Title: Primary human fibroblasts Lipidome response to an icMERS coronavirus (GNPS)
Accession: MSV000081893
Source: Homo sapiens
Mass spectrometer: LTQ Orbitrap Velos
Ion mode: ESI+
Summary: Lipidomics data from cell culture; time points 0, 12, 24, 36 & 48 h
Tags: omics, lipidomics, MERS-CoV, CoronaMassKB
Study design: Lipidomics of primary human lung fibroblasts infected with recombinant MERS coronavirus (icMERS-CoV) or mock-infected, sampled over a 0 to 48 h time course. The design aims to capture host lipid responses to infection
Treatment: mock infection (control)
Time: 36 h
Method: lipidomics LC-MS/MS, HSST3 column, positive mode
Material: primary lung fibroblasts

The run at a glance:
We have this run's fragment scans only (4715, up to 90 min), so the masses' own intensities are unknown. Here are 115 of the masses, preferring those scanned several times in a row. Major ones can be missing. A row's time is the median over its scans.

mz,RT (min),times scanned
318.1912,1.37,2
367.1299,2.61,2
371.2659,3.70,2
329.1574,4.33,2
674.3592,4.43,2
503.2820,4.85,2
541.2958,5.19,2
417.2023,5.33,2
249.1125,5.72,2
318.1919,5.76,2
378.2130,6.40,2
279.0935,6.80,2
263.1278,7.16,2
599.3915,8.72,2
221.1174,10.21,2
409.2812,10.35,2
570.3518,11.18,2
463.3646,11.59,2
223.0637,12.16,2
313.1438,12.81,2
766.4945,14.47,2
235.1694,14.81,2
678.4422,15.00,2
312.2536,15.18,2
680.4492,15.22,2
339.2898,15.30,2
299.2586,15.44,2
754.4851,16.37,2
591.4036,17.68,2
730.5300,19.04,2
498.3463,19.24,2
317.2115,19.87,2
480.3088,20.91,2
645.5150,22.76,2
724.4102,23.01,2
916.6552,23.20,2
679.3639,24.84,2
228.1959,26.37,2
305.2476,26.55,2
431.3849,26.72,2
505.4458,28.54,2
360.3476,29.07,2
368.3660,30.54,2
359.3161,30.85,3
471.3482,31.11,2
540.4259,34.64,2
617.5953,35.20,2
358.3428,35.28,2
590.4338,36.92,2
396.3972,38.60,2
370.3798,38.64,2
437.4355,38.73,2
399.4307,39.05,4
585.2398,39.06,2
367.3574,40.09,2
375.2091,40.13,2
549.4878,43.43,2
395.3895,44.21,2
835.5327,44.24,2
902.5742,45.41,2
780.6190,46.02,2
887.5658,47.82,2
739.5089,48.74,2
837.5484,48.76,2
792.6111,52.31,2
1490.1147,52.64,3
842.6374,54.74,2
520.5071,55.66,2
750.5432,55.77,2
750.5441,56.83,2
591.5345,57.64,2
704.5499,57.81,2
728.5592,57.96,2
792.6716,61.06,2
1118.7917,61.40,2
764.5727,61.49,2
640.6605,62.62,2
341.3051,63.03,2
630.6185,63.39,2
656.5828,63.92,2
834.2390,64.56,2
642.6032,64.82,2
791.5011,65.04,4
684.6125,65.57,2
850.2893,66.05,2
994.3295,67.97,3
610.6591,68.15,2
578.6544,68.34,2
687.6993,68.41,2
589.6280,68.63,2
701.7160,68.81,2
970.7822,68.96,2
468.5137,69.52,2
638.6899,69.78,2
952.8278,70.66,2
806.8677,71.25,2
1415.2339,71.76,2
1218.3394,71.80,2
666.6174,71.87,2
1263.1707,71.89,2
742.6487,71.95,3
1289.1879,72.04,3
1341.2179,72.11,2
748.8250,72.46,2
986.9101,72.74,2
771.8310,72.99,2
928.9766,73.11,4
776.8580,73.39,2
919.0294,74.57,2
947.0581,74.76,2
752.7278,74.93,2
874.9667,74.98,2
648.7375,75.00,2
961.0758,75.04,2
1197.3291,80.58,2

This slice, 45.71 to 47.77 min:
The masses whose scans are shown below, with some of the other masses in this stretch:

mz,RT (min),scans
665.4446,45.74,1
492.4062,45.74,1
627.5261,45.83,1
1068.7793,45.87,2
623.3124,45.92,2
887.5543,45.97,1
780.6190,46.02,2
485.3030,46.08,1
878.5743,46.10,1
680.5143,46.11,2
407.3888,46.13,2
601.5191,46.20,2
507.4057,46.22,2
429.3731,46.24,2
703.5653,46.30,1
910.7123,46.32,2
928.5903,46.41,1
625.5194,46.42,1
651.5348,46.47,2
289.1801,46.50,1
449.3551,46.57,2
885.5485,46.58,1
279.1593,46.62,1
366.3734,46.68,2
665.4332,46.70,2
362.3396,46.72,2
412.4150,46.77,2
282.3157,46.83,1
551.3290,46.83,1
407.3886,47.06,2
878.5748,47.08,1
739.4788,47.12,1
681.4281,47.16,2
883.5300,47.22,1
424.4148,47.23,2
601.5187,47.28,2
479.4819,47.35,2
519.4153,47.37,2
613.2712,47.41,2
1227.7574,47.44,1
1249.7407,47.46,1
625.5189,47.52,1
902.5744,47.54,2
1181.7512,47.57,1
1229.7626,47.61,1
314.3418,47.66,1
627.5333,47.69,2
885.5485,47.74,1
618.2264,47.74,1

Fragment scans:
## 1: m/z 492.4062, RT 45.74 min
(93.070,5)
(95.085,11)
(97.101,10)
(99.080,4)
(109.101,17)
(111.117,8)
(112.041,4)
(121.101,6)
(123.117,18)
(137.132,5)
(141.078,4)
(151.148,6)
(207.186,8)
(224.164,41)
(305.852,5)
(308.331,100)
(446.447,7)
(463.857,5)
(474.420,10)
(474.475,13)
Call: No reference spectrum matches. Tentative formulas, best first: C30H54NO4+, score 0.52. If right, neutral C30H53NO4, [M+H]+. If C30H54NO4+: assigned ions: 308.331 C21H42N+, 224.164 C13H22NO2+, 151.148 C11H19+, 137.132 C10H17+, 123.117 C9H15+, 121.101 C9H13+, 111.117 C8H15+, 109.101 C8H13+, 99.080 C6H11O+, 97.101 C7H13+, 95.085 C7H11+, 93.070 C7H9+.

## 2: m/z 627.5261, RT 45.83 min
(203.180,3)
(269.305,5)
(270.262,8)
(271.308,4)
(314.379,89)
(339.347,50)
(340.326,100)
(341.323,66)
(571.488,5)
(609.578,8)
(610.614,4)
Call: Best ion formula, uncertain: C41H69O4+. The selected precursor is its M+2 isotope peak.

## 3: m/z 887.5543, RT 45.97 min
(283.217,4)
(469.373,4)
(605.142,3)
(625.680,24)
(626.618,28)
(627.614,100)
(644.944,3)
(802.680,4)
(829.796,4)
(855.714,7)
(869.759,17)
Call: Best ion formula, uncertain: C47H82O13P+. The selected precursor is its M+2 isotope peak.

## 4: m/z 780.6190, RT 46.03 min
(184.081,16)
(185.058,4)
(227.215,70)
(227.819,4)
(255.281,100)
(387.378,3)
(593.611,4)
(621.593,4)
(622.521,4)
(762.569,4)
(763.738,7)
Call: The ion is C42H86NO11+. A better scan would help confirm this. Some main peaks are unassigned, so the spectrum may be mixed.

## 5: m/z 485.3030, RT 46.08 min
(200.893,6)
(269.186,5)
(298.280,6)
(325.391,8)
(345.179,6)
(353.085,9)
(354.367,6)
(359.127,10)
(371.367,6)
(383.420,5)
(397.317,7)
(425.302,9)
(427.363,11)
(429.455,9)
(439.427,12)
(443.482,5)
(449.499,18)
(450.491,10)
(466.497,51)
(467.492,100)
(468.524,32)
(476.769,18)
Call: Best ion formula, uncertain: C28H41N2O5+. A better scan would help confirm this.

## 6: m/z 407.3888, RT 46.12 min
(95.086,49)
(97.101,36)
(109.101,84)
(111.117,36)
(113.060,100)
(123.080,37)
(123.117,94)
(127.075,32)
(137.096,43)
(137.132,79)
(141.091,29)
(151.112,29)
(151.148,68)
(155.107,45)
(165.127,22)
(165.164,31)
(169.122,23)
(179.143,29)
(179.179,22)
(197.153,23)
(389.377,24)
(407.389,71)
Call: The ion is C27H51O2+. Confidence 0.94.
Annotated peaks:
  95.086 C7H11+
  97.101 C7H13+
  109.101 C8H13+
  111.117 C8H15+
  113.060 C6H9O2+
  123.080 C8H11O+
  123.117 C9H15+
  127.075 C7H11O2+
  137.096 C9H13O+
  137.132 C10H17+
  141.091 C8H13O2+
  151.112 C10H15O+
  151.148 C11H19+
  155.107 C9H15O2+
  165.127 C11H17O+
  165.164 C12H21+
  169.122 C10H17O2+
  179.143 C12H19O+
  179.179 C13H23+
  197.153 C12H21O2+
  389.377 C27H49O+ loss of H2O
  407.389 precursor

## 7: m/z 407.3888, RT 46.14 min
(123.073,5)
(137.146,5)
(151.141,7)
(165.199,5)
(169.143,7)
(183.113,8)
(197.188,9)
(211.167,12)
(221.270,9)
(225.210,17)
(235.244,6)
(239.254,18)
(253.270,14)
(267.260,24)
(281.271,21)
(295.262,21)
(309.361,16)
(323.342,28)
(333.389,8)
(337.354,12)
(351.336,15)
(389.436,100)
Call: The ion is C27H51O2+. A better scan would help confirm this. Some main peaks are unassigned, so the spectrum may be mixed.

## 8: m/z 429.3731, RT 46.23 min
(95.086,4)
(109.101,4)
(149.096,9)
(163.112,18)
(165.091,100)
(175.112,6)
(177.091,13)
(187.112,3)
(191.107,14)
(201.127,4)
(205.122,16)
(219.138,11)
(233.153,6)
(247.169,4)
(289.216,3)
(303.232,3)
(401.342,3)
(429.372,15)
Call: The ion is C29H49O2+. Confidence 0.99.
Annotated peaks:
  149.096 C10H13O+
  163.112 C11H15O+
  165.091 C10H13O2+
  175.112 C12H15O+
  177.091 C11H13O2+
  191.107 C12H15O2+
  201.127 C14H17O+
  205.122 C13H17O2+
  219.138 C14H19O2+
  233.153 C15H21O2+
  429.372 precursor

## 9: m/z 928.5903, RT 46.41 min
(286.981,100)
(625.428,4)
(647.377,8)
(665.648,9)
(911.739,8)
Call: Best ion formula, uncertain: C49H87NO13P+. Confidence 0.58.

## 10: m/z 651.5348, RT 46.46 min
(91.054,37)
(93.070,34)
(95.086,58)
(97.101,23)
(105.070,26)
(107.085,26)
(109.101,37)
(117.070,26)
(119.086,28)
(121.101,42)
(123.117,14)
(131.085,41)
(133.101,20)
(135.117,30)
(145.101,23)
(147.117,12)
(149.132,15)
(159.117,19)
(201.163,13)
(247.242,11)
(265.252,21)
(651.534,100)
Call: Ion C43H71O4+, likely [M+H-H2O]+ of C43H72O5; structure open. Confidence 0.90. Class: Glycerolipids.
Annotated peaks:
  91.054 C7H7+
  93.070 C7H9+
  95.086 C7H11+
  97.101 C7H13+
  105.070 C8H9+
  107.085 C8H11+
  109.101 C8H13+
  117.070 C9H9+
  119.086 C9H11+
  121.101 C9H13+
  123.117 C9H15+
  131.085 C10H11+
  133.101 C10H13+
  135.117 C10H15+
  145.101 C11H13+
  147.117 C11H15+
  149.132 C11H17+
  159.117 C12H15+
  201.163 C15H21+
  247.242 C18H31+
  265.252 C18H33O+
  651.534 precursor

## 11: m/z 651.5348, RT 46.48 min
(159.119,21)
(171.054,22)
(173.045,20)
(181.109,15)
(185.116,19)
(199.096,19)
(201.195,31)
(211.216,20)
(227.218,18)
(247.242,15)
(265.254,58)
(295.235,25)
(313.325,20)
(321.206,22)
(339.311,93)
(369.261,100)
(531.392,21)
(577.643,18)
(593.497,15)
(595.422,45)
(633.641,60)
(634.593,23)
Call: Best ion formula, uncertain: C43H71O4+. A better scan would help confirm this.

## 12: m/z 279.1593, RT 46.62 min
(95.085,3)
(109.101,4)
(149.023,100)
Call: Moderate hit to Dibutyl phthalate, O=C(OCCCC)c1ccccc1C(=O)OCCCC; C16H22O4 as [M+H]+. The formula is firmer than the structure.
Annotated peaks:
  95.085 C7H11+
  109.101 C8H13+
  149.023 C8H5O3+

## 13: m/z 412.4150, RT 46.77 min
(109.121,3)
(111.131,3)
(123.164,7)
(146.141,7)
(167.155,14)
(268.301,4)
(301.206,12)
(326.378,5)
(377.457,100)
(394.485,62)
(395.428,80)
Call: Best ion formula, uncertain: C26H54NO2+. A better scan would help confirm this. Some main peaks are unassigned, so the spectrum may be mixed.

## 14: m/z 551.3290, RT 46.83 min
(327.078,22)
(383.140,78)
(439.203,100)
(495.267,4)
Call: [M+H]+ of C34H47O4P; a weak lead is bis(2,4-ditert-butylphenyl) phenyl phosphate, CC(C)(C)c1ccc(OP(=O)(Oc2ccccc2)Oc2ccc(C(C)(C)C)cc2C(C)(C)C)c(C(C)(C)C)c1 or something close to it. Confidence 0.52. Class: Organic phosphoric acids and derivatives.
Annotated peaks:
  327.078 C18H16O4P+
  383.140 C22H24O4P+
  439.203 C26H32O4P+
Ranked candidates for C34H47O4P [M+H]+:
  bis(2,4-ditert-butylphenyl) phenyl phosphate, CC(C)(C)c1ccc(OP(=O)(Oc2ccccc2)Oc2ccc(C(C)(C)C)cc2C(C)(C)C)c(C(C)(C)C)c1 (33%)
  other (67%)

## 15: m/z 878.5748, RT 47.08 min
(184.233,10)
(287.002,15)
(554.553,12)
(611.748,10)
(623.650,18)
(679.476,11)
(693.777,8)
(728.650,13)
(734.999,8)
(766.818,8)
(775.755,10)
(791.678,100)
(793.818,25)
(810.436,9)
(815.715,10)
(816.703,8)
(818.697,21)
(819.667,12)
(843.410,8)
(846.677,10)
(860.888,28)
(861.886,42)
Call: Best ion formula, uncertain: C45H85NO13P+. Some main peaks are unassigned, so the spectrum may be mixed.

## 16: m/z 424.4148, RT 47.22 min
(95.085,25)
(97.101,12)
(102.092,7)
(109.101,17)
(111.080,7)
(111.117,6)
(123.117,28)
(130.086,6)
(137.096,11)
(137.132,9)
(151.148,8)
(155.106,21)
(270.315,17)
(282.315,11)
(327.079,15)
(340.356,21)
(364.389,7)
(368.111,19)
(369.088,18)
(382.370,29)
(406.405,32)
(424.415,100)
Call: Best ion formula, uncertain: C27H54NO2+. Another ion of the same compound would help confirm this. Confidence 0.63.
Annotated peaks:
  95.085 C7H11+
  97.101 C7H13+
  109.101 C8H13+
  111.080 C7H11O+
  111.117 C8H15+
  123.117 C9H15+
  137.096 C9H13O+
  137.132 C10H17+
  151.148 C11H19+
  155.106 C9H15O2+
  270.315 C18H40N+
  282.315 C19H40N+
  340.356 C22H46NO+ loss of C5H8O
  382.370 C24H48NO2+ loss of C3H6
  406.405 C27H52NO+ loss of H2O
  424.415 precursor

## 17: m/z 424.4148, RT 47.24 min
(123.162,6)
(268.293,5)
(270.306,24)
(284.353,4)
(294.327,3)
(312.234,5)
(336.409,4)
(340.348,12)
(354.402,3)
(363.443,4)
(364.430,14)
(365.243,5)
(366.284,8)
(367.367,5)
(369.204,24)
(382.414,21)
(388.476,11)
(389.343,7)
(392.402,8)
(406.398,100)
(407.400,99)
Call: Best ion formula, uncertain: C27H54NO2+.

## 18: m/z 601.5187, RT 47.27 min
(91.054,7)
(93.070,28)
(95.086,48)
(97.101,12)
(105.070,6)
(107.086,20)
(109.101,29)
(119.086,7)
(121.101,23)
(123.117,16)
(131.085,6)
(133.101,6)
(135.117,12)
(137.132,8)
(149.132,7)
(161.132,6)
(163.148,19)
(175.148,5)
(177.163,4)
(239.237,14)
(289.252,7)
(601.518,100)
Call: Ion C39H69O4+, likely [M+H-H2O]+ of C39H70O5; structure open. Confidence 0.96. Class: Glycerolipids.
Annotated peaks:
  91.054 C7H7+
  93.070 C7H9+
  95.086 C7H11+
  97.101 C7H13+
  105.070 C8H9+
  107.086 C8H11+
  109.101 C8H13+
  119.086 C9H11+
  121.101 C9H13+
  123.117 C9H15+
  131.085 C10H11+
  133.101 C10H13+
  135.117 C10H15+
  137.132 C10H17+
  149.132 C11H17+
  161.132 C12H17+
  163.148 C12H19+
  175.148 C13H19+
  177.163 C13H21+
  239.237 C16H31O+
  289.252 C20H33O+
  601.518 precursor

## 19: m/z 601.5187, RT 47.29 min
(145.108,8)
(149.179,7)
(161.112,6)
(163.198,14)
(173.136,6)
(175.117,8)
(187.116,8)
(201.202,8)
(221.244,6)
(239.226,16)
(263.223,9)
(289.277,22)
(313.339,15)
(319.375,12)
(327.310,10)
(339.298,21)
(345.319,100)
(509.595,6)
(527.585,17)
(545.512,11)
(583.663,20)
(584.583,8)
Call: The ion is C39H69O4+. A better scan would help confirm this.

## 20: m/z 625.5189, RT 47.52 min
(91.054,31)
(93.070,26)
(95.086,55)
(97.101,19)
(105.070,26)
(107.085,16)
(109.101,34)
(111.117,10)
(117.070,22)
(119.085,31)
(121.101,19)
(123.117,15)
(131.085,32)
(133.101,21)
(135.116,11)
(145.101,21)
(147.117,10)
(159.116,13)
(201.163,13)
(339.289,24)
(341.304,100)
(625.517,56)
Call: Ion C41H69O4+, likely [M+H-H2O]+ of C41H70O5; structure open. Confidence 0.95. Class: Glycerolipids.
Annotated peaks:
  91.054 C7H7+
  93.070 C7H9+
  95.086 C7H11+
  97.101 C7H13+
  105.070 C8H9+
  107.085 C8H11+
  109.101 C8H13+
  111.117 C8H15+
  117.070 C9H9+
  119.085 C9H11+
  121.101 C9H13+
  123.117 C9H15+
  131.085 C10H11+
  133.101 C10H13+
  135.116 C10H15+
  145.101 C11H13+
  147.117 C11H15+
  159.116 C12H15+
  201.163 C15H21+
  339.289 C21H39O3+
  341.304 C21H41O3+
  625.517 precursor

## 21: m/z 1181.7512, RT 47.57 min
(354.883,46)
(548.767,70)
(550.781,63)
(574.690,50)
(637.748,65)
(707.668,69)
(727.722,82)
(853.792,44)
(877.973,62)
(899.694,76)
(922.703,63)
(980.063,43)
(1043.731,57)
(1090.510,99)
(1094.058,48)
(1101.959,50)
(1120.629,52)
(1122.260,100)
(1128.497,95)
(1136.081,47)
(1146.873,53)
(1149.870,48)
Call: Best ion formula, uncertain: C59H109N2O21+. A better scan would help confirm this.

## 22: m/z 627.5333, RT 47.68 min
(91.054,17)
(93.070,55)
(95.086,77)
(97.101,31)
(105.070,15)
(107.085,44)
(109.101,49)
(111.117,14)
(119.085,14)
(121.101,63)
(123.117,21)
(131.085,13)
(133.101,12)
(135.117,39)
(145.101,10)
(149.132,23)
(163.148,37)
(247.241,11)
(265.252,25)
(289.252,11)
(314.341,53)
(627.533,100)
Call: Ion C41H71O4+, likely [M+H-H2O]+ of C41H72O5; structure open. Confidence 0.99. Class: Glycerolipids.
Annotated peaks:
  91.054 C7H7+
  93.070 C7H9+
  95.086 C7H11+
  97.101 C7H13+
  105.070 C8H9+
  107.085 C8H11+
  109.101 C8H13+
  111.117 C8H15+
  119.085 C9H11+
  121.101 C9H13+
  123.117 C9H15+
  131.085 C10H11+
  133.101 C10H13+
  135.117 C10H15+
  145.101 C11H13+
  149.132 C11H17+
  163.148 C12H19+
  247.241 C18H31+
  265.252 C18H33O+
  289.252 C20H33O+
  627.533 precursor

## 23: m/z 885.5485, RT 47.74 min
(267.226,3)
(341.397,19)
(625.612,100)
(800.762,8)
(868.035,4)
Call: The ion is C47H82O13P+. A better scan would help confirm this.

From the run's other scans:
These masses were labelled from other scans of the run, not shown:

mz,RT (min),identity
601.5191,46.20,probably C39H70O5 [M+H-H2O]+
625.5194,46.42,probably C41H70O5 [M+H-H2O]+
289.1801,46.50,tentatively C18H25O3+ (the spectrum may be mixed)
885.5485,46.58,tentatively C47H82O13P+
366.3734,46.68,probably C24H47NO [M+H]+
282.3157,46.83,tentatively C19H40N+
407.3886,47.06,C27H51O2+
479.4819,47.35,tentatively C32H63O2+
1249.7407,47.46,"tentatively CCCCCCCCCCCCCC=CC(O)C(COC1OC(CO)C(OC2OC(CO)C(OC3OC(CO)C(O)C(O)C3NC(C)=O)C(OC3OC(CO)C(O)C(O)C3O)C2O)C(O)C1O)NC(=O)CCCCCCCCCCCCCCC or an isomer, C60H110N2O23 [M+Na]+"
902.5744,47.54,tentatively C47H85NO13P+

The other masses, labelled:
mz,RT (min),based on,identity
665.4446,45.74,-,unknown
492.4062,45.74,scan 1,unknown
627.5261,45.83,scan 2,perhaps an isotope peak of C41H69O4+
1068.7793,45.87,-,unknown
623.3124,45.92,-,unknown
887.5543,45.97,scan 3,perhaps an isotope peak of C47H82O13P+
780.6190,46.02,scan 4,probably C42H86NO11+ (the spectrum may be mixed)
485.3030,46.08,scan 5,tentatively C28H41N2O5+
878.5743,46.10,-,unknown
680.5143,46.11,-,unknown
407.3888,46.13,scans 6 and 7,C27H51O2+
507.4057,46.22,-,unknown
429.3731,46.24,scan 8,C29H49O2+
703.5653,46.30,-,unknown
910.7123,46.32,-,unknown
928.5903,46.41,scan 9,tentatively C49H87NO13P+
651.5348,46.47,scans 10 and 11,probably C43H72O5 [M+H-H2O]+
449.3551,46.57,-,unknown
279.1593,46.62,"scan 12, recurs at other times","tentatively Dibutyl phthalate or an isomer, C16H22O4 [M+H]+, usually a lab contaminant (perhaps background, or a peak's tail)"
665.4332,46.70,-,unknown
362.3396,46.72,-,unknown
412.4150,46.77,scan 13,tentatively C26H54NO2+ (the spectrum may be mixed)
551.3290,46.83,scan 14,"tentatively bis(2,4-ditert-butylphenyl) phenyl phosphate or an isomer, C34H47O4P [M+H]+, usually a lab contaminant"
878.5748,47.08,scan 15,tentatively C45H85NO13P+ (the spectrum may be mixed)
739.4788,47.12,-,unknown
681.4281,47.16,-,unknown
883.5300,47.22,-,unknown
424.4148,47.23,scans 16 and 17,tentatively C27H54NO2+
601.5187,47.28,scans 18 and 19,probably C39H70O5 [M+H-H2O]+
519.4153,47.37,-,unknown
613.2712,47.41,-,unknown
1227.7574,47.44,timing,probably [M+H]+ of the molecule that gives 1249.7407 (C60H110N2O23)
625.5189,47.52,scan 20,probably C41H70O5 [M+H-H2O]+
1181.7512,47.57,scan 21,tentatively C59H109N2O21+
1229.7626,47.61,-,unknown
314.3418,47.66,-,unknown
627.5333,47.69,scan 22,probably C41H72O5 [M+H-H2O]+
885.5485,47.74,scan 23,probably C47H82O13P+
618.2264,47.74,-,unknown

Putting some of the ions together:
- At 47.46 min, 2 masses probably come from one molecule, tentatively CCCCCCCCCCCCCC=CC(O)C(COC1OC(CO)C(OC2OC(CO)C(OC3OC(CO)C(O)C(O)C3NC(C)=O)C(OC3OC(CO)C(O)C(O)C3O)C2O)C(O)C1O)NC(=O)CCCCCCCCCCCCCCC or an isomer (C60H110N2O23): 1249.7407 [M+Na]+ and 1227.7574 [M+H]+.